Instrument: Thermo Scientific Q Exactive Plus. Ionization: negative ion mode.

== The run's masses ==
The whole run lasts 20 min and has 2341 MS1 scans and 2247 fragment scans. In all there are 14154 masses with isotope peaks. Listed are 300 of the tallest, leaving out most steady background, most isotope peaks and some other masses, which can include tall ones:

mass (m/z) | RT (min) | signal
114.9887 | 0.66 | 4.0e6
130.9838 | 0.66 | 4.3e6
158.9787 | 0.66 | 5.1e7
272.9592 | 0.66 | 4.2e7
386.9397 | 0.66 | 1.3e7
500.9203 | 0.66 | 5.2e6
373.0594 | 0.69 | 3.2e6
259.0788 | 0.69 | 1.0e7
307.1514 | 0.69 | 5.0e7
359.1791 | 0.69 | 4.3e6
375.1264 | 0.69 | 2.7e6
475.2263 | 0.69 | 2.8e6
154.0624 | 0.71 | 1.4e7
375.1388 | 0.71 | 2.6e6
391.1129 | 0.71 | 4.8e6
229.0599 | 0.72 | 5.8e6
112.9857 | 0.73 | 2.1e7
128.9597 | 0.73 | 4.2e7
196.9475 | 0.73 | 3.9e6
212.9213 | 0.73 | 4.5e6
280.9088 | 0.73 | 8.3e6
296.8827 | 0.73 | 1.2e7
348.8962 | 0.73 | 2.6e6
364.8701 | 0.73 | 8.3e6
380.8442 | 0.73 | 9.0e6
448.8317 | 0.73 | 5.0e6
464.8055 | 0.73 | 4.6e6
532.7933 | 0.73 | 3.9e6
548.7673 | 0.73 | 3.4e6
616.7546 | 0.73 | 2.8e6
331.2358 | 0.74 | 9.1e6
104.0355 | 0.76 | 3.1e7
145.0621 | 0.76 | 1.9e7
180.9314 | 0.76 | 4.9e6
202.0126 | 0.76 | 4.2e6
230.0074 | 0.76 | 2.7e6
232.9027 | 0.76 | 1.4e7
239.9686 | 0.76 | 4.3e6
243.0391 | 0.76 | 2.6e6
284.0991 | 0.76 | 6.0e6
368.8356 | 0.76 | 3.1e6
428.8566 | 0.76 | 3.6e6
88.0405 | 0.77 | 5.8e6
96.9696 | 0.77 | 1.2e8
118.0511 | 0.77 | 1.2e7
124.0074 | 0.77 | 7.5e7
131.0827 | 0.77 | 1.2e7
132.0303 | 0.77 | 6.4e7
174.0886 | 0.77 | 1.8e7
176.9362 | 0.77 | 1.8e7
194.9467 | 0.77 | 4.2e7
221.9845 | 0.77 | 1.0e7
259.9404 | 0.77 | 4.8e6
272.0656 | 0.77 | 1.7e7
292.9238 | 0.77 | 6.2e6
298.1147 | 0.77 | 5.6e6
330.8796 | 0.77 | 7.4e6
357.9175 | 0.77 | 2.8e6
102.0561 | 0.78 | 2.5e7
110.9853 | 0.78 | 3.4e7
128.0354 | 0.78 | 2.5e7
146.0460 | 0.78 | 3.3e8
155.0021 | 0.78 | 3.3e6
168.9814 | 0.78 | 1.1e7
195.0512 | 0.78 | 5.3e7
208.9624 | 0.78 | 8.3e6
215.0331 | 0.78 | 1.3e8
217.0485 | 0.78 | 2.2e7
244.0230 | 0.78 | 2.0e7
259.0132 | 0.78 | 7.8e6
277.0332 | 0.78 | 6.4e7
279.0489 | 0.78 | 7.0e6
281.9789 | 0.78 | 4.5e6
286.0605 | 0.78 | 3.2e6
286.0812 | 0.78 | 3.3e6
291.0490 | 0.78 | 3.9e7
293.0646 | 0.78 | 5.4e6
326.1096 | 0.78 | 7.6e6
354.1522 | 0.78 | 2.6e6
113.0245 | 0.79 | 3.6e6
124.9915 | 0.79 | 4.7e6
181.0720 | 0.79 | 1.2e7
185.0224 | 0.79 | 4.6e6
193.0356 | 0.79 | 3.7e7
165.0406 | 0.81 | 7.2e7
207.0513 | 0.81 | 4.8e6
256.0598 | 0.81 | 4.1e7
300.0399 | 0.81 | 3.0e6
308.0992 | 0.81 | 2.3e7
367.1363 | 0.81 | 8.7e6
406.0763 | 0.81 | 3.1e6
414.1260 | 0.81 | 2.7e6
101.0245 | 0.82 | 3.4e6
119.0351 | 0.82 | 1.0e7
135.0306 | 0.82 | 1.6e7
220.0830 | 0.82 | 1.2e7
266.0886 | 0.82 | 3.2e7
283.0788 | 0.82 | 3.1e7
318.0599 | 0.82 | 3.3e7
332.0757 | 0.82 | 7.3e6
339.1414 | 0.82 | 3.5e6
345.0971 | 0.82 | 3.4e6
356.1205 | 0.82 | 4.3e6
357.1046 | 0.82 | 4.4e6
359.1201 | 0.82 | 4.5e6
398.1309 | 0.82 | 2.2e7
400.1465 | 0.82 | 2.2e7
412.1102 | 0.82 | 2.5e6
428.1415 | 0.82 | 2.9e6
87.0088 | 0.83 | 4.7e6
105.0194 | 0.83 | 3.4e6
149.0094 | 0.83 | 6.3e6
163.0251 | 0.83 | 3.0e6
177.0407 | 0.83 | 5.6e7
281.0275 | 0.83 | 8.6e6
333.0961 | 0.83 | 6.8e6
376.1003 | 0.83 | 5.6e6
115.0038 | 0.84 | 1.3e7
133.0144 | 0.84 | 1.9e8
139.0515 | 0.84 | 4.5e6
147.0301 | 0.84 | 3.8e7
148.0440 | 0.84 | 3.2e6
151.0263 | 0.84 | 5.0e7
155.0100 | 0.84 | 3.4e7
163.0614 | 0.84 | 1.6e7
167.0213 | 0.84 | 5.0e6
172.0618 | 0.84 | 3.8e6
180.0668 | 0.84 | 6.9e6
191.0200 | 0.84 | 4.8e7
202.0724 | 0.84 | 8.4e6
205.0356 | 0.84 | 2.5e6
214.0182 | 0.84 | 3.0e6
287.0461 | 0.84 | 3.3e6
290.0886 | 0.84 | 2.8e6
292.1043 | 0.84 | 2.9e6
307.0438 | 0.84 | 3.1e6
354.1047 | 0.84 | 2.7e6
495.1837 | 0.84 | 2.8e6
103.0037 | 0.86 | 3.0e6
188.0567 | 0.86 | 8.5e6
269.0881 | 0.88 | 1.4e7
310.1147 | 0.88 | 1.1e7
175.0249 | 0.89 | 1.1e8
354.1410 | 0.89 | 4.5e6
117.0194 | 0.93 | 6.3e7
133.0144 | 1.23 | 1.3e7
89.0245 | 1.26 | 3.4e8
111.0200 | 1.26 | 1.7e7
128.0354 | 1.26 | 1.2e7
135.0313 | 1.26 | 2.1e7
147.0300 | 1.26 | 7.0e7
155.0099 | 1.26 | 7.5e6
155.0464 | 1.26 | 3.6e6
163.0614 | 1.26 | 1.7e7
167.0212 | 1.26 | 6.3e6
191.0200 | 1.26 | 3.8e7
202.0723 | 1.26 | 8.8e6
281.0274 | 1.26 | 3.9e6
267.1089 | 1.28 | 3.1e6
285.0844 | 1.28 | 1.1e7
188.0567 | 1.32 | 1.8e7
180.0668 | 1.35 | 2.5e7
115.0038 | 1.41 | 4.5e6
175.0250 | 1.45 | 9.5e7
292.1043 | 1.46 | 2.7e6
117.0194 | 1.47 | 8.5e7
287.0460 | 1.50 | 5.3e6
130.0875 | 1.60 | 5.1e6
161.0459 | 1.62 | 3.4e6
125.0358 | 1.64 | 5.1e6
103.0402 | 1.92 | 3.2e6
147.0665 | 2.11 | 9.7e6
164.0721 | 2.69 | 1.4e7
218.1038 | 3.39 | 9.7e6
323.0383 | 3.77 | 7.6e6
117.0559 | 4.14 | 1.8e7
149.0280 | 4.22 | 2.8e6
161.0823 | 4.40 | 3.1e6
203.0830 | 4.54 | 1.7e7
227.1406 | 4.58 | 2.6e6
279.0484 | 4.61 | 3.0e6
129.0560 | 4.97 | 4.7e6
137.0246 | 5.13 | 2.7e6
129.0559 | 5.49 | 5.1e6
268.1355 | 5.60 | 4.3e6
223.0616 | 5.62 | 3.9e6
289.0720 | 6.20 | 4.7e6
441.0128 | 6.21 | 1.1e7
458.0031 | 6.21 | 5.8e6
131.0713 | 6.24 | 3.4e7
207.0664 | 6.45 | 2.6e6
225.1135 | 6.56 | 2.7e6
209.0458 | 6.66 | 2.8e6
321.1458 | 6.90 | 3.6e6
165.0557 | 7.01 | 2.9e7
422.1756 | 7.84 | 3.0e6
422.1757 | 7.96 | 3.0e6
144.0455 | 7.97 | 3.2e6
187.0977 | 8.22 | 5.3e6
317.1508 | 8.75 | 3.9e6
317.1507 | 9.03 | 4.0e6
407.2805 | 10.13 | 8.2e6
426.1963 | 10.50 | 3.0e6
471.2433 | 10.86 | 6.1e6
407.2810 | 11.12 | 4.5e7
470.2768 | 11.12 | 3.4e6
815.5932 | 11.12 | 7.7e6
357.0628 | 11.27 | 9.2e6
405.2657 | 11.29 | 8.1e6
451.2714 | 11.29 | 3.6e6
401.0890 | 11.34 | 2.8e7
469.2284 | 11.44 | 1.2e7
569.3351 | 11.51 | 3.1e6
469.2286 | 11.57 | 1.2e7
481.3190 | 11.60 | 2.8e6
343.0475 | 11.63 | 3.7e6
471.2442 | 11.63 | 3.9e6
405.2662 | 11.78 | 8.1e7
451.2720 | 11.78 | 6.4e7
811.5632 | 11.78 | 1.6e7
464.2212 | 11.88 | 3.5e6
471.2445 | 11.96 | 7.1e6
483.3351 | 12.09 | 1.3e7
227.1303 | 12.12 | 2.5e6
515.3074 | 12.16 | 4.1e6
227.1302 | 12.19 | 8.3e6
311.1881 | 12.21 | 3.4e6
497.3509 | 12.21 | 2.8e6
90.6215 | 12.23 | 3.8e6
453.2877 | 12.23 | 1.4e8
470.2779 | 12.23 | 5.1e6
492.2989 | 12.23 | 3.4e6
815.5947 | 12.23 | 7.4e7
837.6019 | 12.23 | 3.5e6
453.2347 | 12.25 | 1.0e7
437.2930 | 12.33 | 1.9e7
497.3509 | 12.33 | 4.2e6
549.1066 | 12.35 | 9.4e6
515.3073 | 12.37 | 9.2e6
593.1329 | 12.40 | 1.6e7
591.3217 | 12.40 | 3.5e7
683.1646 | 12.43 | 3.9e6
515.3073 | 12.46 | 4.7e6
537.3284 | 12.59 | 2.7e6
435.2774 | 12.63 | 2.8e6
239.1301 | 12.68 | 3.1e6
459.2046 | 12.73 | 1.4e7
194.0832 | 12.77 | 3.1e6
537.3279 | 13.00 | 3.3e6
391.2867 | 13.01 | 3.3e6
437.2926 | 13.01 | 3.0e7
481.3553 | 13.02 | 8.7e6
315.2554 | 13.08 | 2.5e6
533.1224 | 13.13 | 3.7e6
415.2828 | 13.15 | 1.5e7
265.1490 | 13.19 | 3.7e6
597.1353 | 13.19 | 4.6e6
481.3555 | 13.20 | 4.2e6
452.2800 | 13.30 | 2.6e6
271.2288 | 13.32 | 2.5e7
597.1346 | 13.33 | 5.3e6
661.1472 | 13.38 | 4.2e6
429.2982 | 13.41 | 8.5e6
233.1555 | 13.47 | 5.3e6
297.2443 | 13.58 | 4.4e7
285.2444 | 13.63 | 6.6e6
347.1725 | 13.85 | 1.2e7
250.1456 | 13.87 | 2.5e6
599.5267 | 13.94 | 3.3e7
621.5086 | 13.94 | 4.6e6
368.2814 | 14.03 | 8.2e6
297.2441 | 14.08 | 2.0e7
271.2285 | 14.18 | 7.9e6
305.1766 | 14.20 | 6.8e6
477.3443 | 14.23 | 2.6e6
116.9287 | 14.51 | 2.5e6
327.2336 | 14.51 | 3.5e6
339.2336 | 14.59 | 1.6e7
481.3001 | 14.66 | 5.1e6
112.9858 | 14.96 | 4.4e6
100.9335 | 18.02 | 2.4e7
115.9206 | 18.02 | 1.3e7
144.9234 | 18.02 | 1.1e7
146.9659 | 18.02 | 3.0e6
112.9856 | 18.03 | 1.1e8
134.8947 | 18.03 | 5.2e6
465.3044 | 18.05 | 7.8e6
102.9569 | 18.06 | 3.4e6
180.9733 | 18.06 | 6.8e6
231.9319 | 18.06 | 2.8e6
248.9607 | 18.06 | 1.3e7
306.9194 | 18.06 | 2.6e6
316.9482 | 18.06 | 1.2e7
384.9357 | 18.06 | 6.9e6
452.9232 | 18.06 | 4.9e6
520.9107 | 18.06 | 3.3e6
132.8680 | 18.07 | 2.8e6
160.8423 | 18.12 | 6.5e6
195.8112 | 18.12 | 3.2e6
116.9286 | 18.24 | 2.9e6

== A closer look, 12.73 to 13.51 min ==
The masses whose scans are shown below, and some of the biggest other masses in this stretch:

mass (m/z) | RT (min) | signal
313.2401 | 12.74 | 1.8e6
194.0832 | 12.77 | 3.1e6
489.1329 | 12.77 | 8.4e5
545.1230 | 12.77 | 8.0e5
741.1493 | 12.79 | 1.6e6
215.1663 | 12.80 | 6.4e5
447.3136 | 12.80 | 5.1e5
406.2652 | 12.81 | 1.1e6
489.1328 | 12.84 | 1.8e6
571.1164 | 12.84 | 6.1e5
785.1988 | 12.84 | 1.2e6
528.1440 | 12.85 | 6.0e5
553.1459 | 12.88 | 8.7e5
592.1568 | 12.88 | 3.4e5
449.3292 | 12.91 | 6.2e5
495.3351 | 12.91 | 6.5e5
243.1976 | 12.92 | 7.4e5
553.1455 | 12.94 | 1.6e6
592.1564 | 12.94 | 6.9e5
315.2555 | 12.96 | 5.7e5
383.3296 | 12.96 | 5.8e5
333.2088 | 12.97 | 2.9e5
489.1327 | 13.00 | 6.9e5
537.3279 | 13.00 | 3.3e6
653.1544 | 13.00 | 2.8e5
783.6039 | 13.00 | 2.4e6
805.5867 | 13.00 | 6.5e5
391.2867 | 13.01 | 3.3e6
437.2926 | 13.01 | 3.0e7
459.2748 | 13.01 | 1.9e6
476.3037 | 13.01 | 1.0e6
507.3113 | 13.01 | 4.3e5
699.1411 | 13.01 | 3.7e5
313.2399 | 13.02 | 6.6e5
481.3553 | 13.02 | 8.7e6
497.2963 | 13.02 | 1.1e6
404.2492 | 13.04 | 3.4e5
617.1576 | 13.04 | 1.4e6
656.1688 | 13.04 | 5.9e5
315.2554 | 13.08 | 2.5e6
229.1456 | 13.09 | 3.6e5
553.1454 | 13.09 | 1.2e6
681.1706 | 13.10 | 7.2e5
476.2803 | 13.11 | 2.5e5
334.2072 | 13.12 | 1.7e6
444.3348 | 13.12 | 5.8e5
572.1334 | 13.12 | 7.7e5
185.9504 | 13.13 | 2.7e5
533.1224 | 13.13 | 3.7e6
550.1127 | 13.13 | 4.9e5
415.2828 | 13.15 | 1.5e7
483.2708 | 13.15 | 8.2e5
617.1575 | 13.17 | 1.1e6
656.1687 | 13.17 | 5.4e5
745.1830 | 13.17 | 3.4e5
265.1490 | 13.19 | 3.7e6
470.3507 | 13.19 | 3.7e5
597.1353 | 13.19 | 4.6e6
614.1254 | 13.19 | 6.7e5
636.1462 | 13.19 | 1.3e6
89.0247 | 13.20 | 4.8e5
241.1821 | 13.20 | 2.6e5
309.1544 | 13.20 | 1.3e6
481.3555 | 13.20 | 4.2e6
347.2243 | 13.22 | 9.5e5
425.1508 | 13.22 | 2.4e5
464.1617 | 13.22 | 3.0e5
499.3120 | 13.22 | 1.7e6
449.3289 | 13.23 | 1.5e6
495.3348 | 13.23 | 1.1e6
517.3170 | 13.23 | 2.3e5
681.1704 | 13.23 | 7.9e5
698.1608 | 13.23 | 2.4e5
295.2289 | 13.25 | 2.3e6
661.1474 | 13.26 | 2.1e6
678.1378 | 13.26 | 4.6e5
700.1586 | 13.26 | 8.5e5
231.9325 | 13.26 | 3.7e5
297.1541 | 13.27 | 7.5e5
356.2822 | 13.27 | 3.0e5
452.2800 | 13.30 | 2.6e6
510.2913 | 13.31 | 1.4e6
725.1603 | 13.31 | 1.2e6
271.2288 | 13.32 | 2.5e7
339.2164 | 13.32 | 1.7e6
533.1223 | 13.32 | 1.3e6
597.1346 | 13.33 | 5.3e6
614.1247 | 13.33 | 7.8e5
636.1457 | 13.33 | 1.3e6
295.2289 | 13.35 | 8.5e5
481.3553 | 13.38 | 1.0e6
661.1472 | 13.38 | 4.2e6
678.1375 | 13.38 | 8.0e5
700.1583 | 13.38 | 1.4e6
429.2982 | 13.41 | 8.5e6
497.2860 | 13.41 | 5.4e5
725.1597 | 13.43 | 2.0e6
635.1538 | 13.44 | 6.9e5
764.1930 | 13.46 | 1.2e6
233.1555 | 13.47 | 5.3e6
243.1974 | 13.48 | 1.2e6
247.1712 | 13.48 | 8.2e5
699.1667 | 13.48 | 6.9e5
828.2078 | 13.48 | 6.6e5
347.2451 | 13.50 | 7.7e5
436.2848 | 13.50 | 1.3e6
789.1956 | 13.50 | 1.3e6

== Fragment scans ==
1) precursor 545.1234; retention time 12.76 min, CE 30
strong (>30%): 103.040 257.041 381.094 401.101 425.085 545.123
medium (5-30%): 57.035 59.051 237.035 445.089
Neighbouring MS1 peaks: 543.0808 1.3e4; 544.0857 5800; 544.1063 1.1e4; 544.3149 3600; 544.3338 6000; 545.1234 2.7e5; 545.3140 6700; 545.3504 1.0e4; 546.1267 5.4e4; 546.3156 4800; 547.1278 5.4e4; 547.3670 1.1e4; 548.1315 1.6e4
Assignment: No confident formula. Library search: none.

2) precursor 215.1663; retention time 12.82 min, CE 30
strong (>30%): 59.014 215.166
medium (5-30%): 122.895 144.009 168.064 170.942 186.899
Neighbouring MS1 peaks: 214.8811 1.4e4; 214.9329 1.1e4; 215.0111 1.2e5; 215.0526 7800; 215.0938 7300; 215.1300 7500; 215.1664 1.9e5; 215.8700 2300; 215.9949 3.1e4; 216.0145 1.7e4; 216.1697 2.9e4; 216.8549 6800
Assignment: Ion formula C12H23O3-; adduct and structure open.
Peaks: 215.166 C12H23O3- (precursor); 59.014 C2H3O2-

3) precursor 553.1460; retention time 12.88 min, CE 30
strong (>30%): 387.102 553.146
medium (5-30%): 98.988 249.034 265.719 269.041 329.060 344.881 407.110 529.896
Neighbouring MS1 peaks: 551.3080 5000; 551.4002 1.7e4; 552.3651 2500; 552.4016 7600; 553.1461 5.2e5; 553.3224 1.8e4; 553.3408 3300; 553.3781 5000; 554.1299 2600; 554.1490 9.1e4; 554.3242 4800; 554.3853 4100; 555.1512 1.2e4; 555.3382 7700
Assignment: No confident formula. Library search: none.

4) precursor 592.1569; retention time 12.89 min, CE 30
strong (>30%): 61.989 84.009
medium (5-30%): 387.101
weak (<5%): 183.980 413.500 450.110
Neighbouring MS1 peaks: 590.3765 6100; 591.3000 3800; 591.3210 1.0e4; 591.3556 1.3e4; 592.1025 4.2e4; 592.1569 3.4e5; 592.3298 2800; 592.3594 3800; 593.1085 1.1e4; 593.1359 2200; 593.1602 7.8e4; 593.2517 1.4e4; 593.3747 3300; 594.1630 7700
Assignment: No confident formula. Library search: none.

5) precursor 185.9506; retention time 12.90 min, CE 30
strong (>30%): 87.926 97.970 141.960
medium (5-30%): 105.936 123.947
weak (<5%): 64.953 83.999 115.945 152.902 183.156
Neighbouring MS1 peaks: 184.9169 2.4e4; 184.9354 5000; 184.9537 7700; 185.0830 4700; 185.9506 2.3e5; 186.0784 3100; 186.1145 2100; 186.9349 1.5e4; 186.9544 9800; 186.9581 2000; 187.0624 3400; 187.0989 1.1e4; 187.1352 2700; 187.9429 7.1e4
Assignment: Likely inorganic or metal-containing ion.

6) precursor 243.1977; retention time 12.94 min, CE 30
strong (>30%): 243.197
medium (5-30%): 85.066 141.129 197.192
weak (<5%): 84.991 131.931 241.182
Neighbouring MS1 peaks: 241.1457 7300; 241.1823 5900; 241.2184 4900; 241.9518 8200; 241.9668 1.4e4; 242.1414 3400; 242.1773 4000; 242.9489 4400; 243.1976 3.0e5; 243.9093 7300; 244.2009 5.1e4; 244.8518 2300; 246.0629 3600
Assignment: Ion formula C14H27O3-; adduct and structure open. Likely class: Fatty Acyls.
Peaks: 243.197 C14H27O3- (precursor); 197.192 C13H25O- (loss of CH2O2); 141.129 C9H17O-; 85.066 C5H9O-

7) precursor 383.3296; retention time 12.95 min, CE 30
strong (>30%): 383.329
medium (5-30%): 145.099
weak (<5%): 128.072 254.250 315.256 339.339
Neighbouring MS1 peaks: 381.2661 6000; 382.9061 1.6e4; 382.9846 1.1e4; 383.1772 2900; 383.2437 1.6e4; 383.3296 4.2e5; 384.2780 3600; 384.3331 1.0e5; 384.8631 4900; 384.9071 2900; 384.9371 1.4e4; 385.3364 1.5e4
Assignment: [M-H]- of C22H44N2O3; a weak lead is 2-amino-6-(hexadecanoylamino)hexanoic acid, CCCCCCCCCCCCCCCC(=O)NCCCCC(N)C(=O)O or something close to it. Likely class: Carboxylic acids and derivatives.
Peaks: 383.329 C22H43N2O3- (precursor); 339.339 C21H43N2O- (loss of CO2); 315.256 C21H33NO-•; 145.099 C6H13N2O2-

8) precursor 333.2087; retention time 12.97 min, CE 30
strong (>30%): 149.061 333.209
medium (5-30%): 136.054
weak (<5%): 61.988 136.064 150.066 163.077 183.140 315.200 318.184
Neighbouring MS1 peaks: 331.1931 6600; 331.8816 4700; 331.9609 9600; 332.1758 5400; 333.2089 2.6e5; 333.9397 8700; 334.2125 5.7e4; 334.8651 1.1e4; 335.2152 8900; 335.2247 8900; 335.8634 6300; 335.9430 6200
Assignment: Tentatively 7'-Carboxy-gamma-chromanol, Cc1c(O)cc2c(c1C)OC(C)(CCCC(C)CCC(=O)O)CC2 (C20H30O4, [M-H]-). Likely class: Benzopyrans.
Possible structures for C20H30O4 [M-H]- (probability): 7'-Carboxy-gamma-chromanol, Cc1c(O)cc2c(c1C)OC(C)(CCCC(C)CCC(=O)O)CC2, p=56%; other, p=44%
Peaks: 333.209 C20H29O4- (precursor); 183.140 C11H19O2-; 163.077 C10H11O2-; 149.061 C9H9O2-; 136.054 C8H8O2-•

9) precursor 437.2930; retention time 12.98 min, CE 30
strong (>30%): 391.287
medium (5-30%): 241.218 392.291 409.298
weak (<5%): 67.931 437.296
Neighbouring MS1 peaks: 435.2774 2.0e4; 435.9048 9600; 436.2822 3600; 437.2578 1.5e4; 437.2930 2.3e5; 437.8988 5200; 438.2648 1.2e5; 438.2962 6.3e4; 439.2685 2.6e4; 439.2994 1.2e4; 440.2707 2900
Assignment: Ion formula C25H41O6-; adduct and structure open.

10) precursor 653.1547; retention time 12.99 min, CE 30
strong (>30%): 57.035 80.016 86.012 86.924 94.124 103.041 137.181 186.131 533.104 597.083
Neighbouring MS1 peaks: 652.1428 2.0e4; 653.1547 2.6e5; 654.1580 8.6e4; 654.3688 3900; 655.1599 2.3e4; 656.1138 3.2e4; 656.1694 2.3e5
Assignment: Ion formula probably C32H29O15-. A better scan would help confirm this. Some main peaks are unassigned, so the spectrum may be mixed.

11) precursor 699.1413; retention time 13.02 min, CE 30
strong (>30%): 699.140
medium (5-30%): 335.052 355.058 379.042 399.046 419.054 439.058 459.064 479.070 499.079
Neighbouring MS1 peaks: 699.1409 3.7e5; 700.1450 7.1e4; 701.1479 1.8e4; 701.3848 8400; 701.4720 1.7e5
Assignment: Ranked ion formulas (unconfirmed): C43H24FN2O5S-, score 0.15. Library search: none.

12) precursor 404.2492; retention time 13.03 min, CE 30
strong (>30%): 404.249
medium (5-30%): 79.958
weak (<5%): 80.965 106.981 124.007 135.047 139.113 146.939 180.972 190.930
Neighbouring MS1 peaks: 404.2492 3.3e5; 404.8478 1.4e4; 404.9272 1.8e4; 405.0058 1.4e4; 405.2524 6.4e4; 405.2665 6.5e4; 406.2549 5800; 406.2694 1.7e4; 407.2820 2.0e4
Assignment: Ion formula probably C20H38NO5S-. A better scan would help confirm this.
Peaks: 404.249 C20H38NO5S- (precursor); 139.113 C9H15O-; 124.007 C2H6NO3S-; 106.981 C2H3O3S-; 80.965 HO3S-

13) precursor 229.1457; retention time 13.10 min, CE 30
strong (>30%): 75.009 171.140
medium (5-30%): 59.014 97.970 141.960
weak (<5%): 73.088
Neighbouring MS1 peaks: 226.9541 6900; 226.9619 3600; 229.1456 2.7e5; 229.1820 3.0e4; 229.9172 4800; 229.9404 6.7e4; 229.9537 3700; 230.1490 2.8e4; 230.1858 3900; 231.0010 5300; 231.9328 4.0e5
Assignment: [M-H]- of C12H22O4; a weak lead is 2-decanoyloxyacetic acid, CCCCCCCCCC(=O)OCC(=O)O or something close to it.
Possible structures for C12H22O4 [M-H]- (probability): 2-decanoyloxyacetic acid, CCCCCCCCCC(=O)OCC(=O)O, p=41%; (2-hydroxyacetyl) decanoate, CCCCCCCCCC(=O)OC(=O)CO, p=8%; other, p=51%
Peaks: 171.140 C10H19O2- (loss of C2H2O2); 75.009 C2H3O3-; 59.014 C2H3O2-

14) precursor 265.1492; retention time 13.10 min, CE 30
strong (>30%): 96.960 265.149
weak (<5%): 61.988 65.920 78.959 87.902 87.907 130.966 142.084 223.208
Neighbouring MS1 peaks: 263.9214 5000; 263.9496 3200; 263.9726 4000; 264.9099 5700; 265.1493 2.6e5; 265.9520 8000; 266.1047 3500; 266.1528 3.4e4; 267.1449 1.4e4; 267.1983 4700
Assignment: C12H25O4S-; most likely C12H26O4S as [M-H]-. No structure assigned. Likely class: Organic sulfuric acids and derivatives. A better scan would help confirm this.
Peaks: 265.149 C12H25O4S- (precursor); 96.960 HO4S-

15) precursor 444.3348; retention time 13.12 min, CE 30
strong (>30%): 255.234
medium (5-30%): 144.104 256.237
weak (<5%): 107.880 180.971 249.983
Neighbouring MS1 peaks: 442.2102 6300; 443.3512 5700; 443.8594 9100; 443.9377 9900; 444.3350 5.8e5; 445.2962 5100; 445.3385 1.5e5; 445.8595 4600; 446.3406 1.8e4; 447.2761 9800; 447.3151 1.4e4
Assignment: C24H46NO6-; most likely C23H45NO4 as [M+HCOO]-. No structure assigned. Likely class: Fatty Acyls.
Peaks: 255.234 C16H31O2-; 144.104 C7H14NO2-

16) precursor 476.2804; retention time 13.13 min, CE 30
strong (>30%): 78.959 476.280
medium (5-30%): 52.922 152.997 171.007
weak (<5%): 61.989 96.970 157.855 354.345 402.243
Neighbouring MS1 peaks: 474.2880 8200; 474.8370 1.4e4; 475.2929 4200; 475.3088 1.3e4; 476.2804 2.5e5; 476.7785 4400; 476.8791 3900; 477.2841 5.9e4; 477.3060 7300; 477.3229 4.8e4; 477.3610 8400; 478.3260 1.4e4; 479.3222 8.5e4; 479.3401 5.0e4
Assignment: Likely GP-NAE 18:2, CCCCCC=CCC=CCCCCCCCC(=O)NCCOP(=O)(O)OCC(O)CO or a close isomer (C23H44NO7P, [M-H]-). Likely class: Glycerophospholipids.
Peaks: 476.280 C23H43NO7P- (precursor); 171.007 C3H8O6P-; 152.997 C3H6O5P-; 96.970 H2O4P-; 78.959 O3P-

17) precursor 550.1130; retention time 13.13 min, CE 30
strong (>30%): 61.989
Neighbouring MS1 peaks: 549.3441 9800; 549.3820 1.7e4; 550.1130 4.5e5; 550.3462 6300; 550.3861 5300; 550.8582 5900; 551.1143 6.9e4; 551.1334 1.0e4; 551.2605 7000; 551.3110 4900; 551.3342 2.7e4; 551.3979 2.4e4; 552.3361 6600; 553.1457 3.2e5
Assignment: Ranked ion formulas (unconfirmed): C24H25NO12P-, score 0.41. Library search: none.

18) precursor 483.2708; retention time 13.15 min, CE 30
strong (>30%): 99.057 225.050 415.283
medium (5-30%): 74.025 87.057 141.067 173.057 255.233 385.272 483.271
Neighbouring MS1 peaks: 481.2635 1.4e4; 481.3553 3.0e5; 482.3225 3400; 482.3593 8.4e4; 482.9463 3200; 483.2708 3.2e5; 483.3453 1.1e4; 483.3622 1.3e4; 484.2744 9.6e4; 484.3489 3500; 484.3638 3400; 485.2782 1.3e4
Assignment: No confident formula. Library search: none.

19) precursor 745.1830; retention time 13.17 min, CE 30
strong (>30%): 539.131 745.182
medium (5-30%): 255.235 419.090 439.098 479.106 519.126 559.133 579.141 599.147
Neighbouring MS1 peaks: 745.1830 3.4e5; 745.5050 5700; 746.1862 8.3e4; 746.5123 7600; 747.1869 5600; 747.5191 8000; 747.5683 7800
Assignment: Ranked ion formulas (unconfirmed): C25H38N4O20P-, score 0.22. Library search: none.

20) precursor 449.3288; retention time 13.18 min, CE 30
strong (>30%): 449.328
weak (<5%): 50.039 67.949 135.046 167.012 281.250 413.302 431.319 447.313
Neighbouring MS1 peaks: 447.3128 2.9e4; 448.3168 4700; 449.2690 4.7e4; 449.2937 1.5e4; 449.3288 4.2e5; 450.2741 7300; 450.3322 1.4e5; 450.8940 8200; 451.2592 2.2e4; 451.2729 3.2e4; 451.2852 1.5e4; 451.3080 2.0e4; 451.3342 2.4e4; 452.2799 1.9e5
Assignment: Ion formula C27H45O5-; adduct and structure open. A better scan would help confirm this.

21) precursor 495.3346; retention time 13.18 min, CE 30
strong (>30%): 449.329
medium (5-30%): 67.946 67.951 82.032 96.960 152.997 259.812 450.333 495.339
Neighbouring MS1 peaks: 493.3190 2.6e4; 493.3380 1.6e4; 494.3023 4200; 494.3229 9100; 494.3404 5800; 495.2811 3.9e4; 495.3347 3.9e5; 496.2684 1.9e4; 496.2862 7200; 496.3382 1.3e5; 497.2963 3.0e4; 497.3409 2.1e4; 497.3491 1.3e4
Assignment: Elutes with scan 20, and the two masses fit one molecule, C27H46O5, as [M-H]- there and [M+HCOO]- here. So this ion is probably C28H47O7-.
Peaks: 495.339 C28H47O7- (precursor); 449.329 C27H45O5- (loss of CH2O2)

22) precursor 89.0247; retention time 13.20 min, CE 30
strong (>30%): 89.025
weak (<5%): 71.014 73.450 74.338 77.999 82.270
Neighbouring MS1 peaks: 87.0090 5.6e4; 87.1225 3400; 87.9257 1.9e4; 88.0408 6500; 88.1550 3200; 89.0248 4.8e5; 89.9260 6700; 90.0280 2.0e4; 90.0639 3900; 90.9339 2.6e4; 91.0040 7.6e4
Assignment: Ion formula C3H5O3-; adduct and structure open. A better scan would help confirm this.

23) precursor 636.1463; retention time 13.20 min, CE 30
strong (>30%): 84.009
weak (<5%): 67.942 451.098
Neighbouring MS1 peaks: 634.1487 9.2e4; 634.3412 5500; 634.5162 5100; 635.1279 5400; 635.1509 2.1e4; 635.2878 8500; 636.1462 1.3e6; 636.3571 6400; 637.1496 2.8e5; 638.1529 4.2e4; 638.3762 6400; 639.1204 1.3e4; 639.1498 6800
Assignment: Ranked ion formulas (unconfirmed): C23H31N3O16P-, score 0.09. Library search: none.

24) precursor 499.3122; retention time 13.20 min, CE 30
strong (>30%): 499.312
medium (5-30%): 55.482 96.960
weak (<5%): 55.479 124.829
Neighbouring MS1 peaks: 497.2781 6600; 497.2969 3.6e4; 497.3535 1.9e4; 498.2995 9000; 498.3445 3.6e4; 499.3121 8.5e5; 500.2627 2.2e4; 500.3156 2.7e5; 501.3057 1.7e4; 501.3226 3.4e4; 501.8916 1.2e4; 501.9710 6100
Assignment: C27H47O6S-; most likely C27H48O6S as [M-H]-. No structure assigned. Likely class: Steroids and steroid derivatives.
Possible structures for C27H48O6S [M-H]- (probability): CC(C)CCCC(C)C1CCC2C3CC(O)C4(O)CC(OS(=O)(=O)O)CCC4(C)C3CCC12C, p=18%; CC(C)C(CCC(C)C1CCC2C3C(O)CC4CC(O)CCC4(C)C3CCC12C)OS(=O)(=O)O, p=11%; CC(CCC(O)(OS(=O)(=O)O)C(C)C)C1CCC2C3C(O)CC4CCCCC4(C)C3CCC12C, p=6%; other, p=65%
Peaks: 499.312 C27H47O6S- (precursor); 96.960 HO4S-

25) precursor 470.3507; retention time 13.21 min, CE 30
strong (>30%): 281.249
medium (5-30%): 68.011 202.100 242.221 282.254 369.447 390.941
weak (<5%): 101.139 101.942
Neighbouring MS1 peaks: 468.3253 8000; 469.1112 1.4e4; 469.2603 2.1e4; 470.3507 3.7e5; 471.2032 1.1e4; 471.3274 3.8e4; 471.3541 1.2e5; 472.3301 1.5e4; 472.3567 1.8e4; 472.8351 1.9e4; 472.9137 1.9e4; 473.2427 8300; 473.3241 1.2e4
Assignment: A weak lead: CAR 18:1, C25H47NO4, [M+HCOO]-.
Peaks: 281.249 C18H33O2-

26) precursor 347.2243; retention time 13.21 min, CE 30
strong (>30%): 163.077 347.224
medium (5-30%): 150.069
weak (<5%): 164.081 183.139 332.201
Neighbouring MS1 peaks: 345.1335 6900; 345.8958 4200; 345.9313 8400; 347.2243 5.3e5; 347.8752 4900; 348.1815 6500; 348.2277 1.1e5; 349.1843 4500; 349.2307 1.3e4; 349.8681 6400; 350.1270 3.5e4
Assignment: Tentatively 7'-Carboxy-alpha-chromanol, Cc1c(C)c2c(c(C)c1O)CCC(C)(CCCC(C)CCC(=O)O)O2 (C21H32O4, [M-H]-). Likely class: Benzopyrans.
Possible structures for C21H32O4 [M-H]- (probability): 7'-Carboxy-alpha-chromanol, Cc1c(C)c2c(c(C)c1O)CCC(C)(CCCC(C)CCC(=O)O)O2, p=68%; other, p=32%
Peaks: 347.224 C21H31O4- (precursor); 183.139 C11H19O2-; 163.077 C10H11O2-; 150.069 C9H10O2-•

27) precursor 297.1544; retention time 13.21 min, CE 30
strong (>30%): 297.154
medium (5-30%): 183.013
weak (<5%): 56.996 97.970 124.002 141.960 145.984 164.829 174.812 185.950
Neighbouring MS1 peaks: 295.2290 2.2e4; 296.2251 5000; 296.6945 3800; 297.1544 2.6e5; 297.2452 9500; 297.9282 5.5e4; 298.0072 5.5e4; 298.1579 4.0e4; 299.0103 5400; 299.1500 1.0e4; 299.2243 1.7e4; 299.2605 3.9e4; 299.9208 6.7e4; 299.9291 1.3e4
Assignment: C16H25O3S-; most likely C16H26O3S as [M-H]-. No structure assigned. Likely class: Benzene and substituted derivatives. A better scan would help confirm this.
Possible structures for C16H26O3S [M-H]- (probability): 4-decan-3-ylbenzenesulfonic acid, CCCCCCCC(CC)c1ccc(S(=O)(=O)O)cc1, p=17%; 4-decan-2-ylbenzenesulfonic acid, CCCCCCCCC(C)c1ccc(S(=O)(=O)O)cc1, p=6%; 4-decylbenzenesulfonic acid, CCCCCCCCCCc1ccc(S(=O)(=O)O)cc1, p=4%; 4-decan-5-ylbenzenesulfonic acid, CCCCCC(CCCC)c1ccc(S(=O)(=O)O)cc1, p=4%; C10-LAS, CCCCCCC(CCC)c1ccc(S(=O)(=O)O)cc1, p=3%; other, p=66%
Peaks: 297.154 C16H25O3S- (precursor); 183.013 C8H7O3S-

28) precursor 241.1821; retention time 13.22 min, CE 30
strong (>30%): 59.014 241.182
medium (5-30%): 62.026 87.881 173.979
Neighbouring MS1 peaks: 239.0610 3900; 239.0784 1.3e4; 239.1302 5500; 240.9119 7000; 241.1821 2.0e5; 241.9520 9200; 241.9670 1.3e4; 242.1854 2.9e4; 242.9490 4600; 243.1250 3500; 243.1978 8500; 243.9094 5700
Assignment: C14H25O3-; most likely C14H26O3 as [M-H]-. No structure assigned. A better scan would help confirm this.
Peaks: 241.182 C14H25O3- (precursor); 59.014 C2H3O2-

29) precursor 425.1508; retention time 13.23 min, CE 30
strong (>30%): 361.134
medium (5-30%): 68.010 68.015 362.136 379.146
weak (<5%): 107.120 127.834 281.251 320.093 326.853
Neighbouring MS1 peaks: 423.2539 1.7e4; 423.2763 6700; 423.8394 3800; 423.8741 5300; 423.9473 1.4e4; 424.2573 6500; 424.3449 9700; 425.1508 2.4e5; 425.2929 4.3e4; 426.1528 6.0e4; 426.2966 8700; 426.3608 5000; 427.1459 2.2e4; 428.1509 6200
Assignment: Losses from the precursor: CH2O2 + H2O to 361.134. Ranked ion formulas (unconfirmed): C26H21N2O4-, score 0.65; C18H25N4O6S-, score 0.35. If C26H21N2O4-: fragments: 379.146 C25H19N2O2-, 361.134 C25H17N2O-, 68.015 C3H2NO-. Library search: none.

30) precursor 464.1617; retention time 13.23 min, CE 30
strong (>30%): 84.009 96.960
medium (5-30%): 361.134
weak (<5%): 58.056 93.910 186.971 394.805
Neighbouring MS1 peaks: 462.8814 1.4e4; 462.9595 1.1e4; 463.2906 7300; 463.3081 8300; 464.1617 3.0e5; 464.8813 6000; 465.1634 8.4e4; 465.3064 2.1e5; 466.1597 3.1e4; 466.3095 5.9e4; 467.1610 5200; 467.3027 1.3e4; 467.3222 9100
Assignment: No confident formula. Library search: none.

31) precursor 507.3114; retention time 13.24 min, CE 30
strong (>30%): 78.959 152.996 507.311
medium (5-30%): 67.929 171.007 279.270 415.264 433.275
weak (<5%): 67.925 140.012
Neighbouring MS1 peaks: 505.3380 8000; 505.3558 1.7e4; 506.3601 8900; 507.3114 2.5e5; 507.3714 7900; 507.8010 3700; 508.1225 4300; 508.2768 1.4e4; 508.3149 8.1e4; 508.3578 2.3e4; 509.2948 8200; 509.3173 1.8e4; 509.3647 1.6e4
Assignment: C25H48O8P-; most likely C25H49O8P as [M-H]-. No structure assigned. Likely class: Glycerophospholipids.
Peaks: 507.311 C25H48O8P- (precursor); 279.270 C19H35O-; 171.007 C3H8O6P-; 152.996 C3H6O5P-; 78.959 O3P-

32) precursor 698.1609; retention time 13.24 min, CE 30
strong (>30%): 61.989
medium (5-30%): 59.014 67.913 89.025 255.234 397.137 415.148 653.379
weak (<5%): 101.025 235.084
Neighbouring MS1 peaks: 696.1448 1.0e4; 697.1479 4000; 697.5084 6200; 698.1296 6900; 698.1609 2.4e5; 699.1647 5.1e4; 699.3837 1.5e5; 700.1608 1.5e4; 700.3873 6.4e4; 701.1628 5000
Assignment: No confident formula. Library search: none.

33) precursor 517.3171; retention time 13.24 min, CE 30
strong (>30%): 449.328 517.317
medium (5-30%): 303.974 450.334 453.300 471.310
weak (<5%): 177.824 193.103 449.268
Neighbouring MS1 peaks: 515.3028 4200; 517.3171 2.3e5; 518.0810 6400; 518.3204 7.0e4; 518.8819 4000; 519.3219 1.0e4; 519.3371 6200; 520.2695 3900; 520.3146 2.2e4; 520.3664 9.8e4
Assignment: Appears at about the same time as scan 20, and the two masses fit one molecule, C27H46O5, as [M-H]- there and [M-H+HCOONa]- here. So this ion is probably C28H46NaO7-.
Peaks: 517.317 C28H46NaO7- (precursor); 471.310 C27H44NaO5- (loss of CH2O2); 453.300 C27H42NaO4- (loss of CH2O2 + H2O); 449.328 C27H45O5- (loss of CHNaO2); 193.103 C15H13-

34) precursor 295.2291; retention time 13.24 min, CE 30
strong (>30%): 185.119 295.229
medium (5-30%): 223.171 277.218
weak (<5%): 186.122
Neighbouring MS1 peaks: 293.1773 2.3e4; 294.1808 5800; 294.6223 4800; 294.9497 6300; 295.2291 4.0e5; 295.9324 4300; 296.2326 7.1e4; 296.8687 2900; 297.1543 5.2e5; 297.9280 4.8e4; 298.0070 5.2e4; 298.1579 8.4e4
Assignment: A weak lead: FA 18:2;O, C18H32O3, [M-H]-.
Peaks: 295.229 C18H31O3- (precursor); 277.218 C18H29O2- (loss of H2O); 223.171 C14H23O2- (loss of C4H8O); 185.119 C10H17O3-

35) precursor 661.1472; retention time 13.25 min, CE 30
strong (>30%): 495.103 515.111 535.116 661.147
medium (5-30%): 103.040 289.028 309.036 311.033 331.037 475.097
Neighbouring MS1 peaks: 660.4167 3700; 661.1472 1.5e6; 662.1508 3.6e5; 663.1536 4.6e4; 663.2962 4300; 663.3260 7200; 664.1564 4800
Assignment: No confident formula. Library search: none.

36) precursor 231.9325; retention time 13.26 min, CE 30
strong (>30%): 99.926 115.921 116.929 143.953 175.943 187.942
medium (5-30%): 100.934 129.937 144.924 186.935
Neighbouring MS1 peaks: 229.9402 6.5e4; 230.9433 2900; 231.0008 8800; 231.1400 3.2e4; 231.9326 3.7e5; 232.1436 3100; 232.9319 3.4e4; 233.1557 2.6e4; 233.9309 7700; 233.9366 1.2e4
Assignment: Likely inorganic or metal-containing ion.

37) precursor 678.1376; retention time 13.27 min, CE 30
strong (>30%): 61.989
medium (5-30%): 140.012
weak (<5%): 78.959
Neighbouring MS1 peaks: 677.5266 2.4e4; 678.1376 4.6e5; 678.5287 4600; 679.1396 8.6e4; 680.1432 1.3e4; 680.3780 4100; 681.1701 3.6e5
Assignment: No confident formula. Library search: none.

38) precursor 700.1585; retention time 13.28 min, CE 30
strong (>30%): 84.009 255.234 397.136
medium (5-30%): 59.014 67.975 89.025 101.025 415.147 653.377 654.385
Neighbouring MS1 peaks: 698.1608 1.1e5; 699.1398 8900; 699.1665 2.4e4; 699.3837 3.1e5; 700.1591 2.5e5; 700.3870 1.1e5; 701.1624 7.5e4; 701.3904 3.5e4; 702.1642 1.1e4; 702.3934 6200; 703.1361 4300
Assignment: Ranked ion formulas (unconfirmed): C25H34NO22-, score 0.85. If right, neutral C25H35NO22, [M-H]-. If C25H34NO22-: peaks explained: 415.147 C15H27O13-, 397.136 C15H25O12-, 101.025 C4H5O3-, 89.025 C3H5O3-, 84.009 C3H2NO2-, 59.014 C2H3O2-. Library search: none.

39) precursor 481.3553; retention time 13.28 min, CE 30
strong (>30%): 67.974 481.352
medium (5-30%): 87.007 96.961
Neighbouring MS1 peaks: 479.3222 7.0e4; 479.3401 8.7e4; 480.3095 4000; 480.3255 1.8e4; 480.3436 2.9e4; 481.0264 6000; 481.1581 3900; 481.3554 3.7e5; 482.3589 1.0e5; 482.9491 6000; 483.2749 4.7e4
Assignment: Ion formula probably C28H49O6-. A better scan would help confirm this. Some main peaks are unassigned, so the spectrum may be mixed.

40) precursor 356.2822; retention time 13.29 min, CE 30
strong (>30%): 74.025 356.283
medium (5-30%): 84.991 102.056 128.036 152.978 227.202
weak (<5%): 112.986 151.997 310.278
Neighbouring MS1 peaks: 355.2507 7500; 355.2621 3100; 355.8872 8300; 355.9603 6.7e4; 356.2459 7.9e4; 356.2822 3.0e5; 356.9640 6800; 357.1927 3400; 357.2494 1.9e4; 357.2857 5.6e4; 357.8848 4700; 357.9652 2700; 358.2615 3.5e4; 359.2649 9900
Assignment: Ranked ion formulas (unconfirmed): C20H38NO4-, score 0.65. If C20H38NO4-: peaks explained: 227.202 C14H27O2-, 128.036 C5H6NO3-, 102.056 C4H8NO2-, 74.025 C2H4NO2-. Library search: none.

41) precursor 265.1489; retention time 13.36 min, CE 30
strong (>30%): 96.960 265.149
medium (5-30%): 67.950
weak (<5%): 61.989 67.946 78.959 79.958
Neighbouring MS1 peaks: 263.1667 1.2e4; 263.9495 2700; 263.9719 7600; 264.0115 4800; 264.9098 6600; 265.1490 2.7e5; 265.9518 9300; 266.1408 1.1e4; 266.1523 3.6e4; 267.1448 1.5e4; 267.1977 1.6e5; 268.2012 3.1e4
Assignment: Likely Dodecyl sulfate, CCCCCCCCCCCCOS(=O)(=O)O or a close isomer (C12H26O4S, [M-H]-). Likely class: Organic sulfuric acids and derivatives.
Possible structures for C12H26O4S [M-H]- (probability): Dodecyl sulfate, CCCCCCCCCCCCOS(=O)(=O)O, p=45%; other, p=55%
Peaks: 265.149 C12H25O4S- (precursor); 96.960 HO4S-

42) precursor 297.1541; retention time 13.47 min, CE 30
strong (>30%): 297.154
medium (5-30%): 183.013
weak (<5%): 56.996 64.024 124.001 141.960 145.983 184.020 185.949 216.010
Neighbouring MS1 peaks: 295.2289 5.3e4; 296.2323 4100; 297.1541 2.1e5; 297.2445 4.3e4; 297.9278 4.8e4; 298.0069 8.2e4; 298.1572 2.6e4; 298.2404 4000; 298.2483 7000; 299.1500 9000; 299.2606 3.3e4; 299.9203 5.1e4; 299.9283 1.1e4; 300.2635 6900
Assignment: Ion formula C16H25O3S-; adduct and structure open. A better scan would help confirm this.

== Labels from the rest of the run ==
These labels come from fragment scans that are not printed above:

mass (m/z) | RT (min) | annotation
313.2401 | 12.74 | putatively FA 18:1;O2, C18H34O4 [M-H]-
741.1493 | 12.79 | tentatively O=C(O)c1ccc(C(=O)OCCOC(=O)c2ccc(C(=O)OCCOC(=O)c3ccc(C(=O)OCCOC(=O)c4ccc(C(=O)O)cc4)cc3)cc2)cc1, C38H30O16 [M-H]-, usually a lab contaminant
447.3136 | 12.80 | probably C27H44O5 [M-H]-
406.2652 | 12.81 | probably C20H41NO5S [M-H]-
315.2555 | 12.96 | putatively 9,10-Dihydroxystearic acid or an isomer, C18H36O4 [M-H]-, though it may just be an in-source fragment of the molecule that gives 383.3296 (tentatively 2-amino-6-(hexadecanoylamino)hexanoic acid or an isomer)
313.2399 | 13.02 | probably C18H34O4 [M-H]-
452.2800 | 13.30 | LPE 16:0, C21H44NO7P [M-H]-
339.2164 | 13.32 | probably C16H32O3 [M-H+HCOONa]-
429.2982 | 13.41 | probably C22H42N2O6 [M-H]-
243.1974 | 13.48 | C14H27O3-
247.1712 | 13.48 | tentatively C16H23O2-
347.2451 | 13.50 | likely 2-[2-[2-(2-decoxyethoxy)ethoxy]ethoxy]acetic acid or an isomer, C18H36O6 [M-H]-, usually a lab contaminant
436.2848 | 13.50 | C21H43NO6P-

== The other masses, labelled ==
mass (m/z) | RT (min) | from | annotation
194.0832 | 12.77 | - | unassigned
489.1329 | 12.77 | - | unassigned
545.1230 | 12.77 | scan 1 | unassigned
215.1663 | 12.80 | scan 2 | C12H23O3-
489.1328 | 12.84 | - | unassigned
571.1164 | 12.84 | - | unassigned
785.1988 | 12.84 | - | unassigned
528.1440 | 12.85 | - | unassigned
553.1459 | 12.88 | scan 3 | unassigned
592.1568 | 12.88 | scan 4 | unassigned
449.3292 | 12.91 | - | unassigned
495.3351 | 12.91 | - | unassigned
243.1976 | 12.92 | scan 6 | C14H27O3-
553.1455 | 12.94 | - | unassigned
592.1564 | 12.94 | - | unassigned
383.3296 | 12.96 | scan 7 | tentatively 2-amino-6-(hexadecanoylamino)hexanoic acid or an isomer, C22H44N2O3 [M-H]-
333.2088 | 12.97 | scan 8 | tentatively 7'-Carboxy-gamma-chromanol, C20H30O4 [M-H]-
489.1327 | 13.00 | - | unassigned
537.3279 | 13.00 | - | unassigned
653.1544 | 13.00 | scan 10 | tentatively C32H29O15- (the spectrum may be mixed)
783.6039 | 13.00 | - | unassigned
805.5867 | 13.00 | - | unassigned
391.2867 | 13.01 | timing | probably [M-H]- of the molecule that gives 437.2926 (C24H40O4)
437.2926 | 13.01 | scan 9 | probably C25H41O6-, which with 391.2867 and 459.2748 fits [M+HCOO]- of C24H40O4
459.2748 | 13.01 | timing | probably [M-H+HCOONa]- of the molecule that gives 437.2926 (C24H40O4)
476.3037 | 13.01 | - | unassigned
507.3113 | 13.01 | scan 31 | probably C25H49O8P [M-H]-
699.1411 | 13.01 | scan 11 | unassigned
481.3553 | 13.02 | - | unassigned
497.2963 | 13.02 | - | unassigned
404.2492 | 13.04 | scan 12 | tentatively C20H38NO5S-
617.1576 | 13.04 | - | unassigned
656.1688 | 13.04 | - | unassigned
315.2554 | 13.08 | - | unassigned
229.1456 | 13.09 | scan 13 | tentatively 2-decanoyloxyacetic acid or an isomer, C12H22O4 [M-H]-
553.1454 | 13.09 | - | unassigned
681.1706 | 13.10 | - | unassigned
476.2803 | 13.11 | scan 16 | likely GP-NAE 18:2 or an isomer, C23H44NO7P [M-H]-
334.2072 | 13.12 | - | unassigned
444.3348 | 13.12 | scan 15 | probably C23H45NO4 [M+HCOO]-
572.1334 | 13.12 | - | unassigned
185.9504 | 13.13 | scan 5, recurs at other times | probably an inorganic or metal-containing ion (perhaps background, or a peak's tail)
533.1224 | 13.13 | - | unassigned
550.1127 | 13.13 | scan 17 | unassigned
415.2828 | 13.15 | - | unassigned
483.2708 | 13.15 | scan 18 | unassigned
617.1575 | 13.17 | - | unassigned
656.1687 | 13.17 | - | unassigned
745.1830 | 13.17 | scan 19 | unassigned
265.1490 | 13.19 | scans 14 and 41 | likely Dodecyl sulfate or an isomer, C12H26O4S [M-H]-, usually a lab contaminant
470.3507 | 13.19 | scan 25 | tentatively CAR 18:1, C25H47NO4 [M+HCOO]-
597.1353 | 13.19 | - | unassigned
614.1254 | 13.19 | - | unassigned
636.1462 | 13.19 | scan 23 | unassigned
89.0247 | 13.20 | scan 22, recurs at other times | probably C3H5O3- (perhaps background, or a peak's tail)
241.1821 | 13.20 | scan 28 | probably C14H26O3 [M-H]-
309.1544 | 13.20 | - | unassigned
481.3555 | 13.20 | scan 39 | tentatively C28H49O6- (the spectrum may be mixed)
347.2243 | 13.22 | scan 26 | tentatively 7'-Carboxy-alpha-chromanol, C21H32O4 [M-H]-
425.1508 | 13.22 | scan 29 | unassigned
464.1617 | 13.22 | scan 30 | unassigned
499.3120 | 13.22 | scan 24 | probably C27H48O6S [M-H]-
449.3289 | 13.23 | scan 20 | probably C27H45O5-, which with 495.3348 and 517.3170 fits [M-H]- of C27H46O5
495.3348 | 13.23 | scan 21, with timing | probably [M+HCOO]- of the molecule that gives 449.3289 (C27H46O5)
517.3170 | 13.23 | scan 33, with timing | probably [M-H+HCOONa]- of the molecule that gives 449.3289 (C27H46O5)
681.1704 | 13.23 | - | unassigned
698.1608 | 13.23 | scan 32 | unassigned
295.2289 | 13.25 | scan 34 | tentatively FA 18:2;O, C18H32O3 [M-H]-
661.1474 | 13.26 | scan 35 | unassigned
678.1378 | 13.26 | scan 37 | unassigned
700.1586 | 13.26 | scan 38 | unassigned
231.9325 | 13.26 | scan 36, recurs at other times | probably an inorganic or metal-containing ion (perhaps background, or a peak's tail)
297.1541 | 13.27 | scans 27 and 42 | probably C16H26O3S [M-H]-
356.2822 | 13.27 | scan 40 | unassigned
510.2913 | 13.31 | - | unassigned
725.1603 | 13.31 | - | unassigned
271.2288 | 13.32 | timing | probably [M-H]- of the molecule that gives 339.2164 (C16H32O3)
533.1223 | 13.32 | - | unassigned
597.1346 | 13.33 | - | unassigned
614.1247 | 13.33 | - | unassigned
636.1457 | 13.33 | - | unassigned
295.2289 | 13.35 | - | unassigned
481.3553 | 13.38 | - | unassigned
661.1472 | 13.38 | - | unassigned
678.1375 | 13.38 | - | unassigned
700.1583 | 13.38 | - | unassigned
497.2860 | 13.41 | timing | probably [M-H+HCOONa]- of the molecule that gives 429.2982 (C22H42N2O6)
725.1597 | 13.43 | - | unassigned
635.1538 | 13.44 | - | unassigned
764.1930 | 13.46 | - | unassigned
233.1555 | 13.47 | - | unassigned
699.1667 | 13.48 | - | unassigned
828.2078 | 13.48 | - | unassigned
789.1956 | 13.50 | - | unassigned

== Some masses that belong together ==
- At 13.01 min, 3 masses probably come from one molecule, C24H40O4: 437.2926 [M+HCOO]-, 391.2867 [M-H]- and 459.2748 [M-H+HCOONa]-.
- At 13.23 min, 3 masses probably come from one molecule, C27H46O5: 449.3289 [M-H]-, 495.3348 [M+HCOO]- and 517.3170 [M-H+HCOONa]-.
- At 13.32 min, 2 masses probably come from one molecule, C16H32O3: 339.2164 [M-H+HCOONa]- and 271.2288 [M-H]-.
- At 13.41 min, 2 masses probably come from one molecule, C22H42N2O6: 429.2982 [M-H]- and 497.2860 [M-H+HCOONa]-.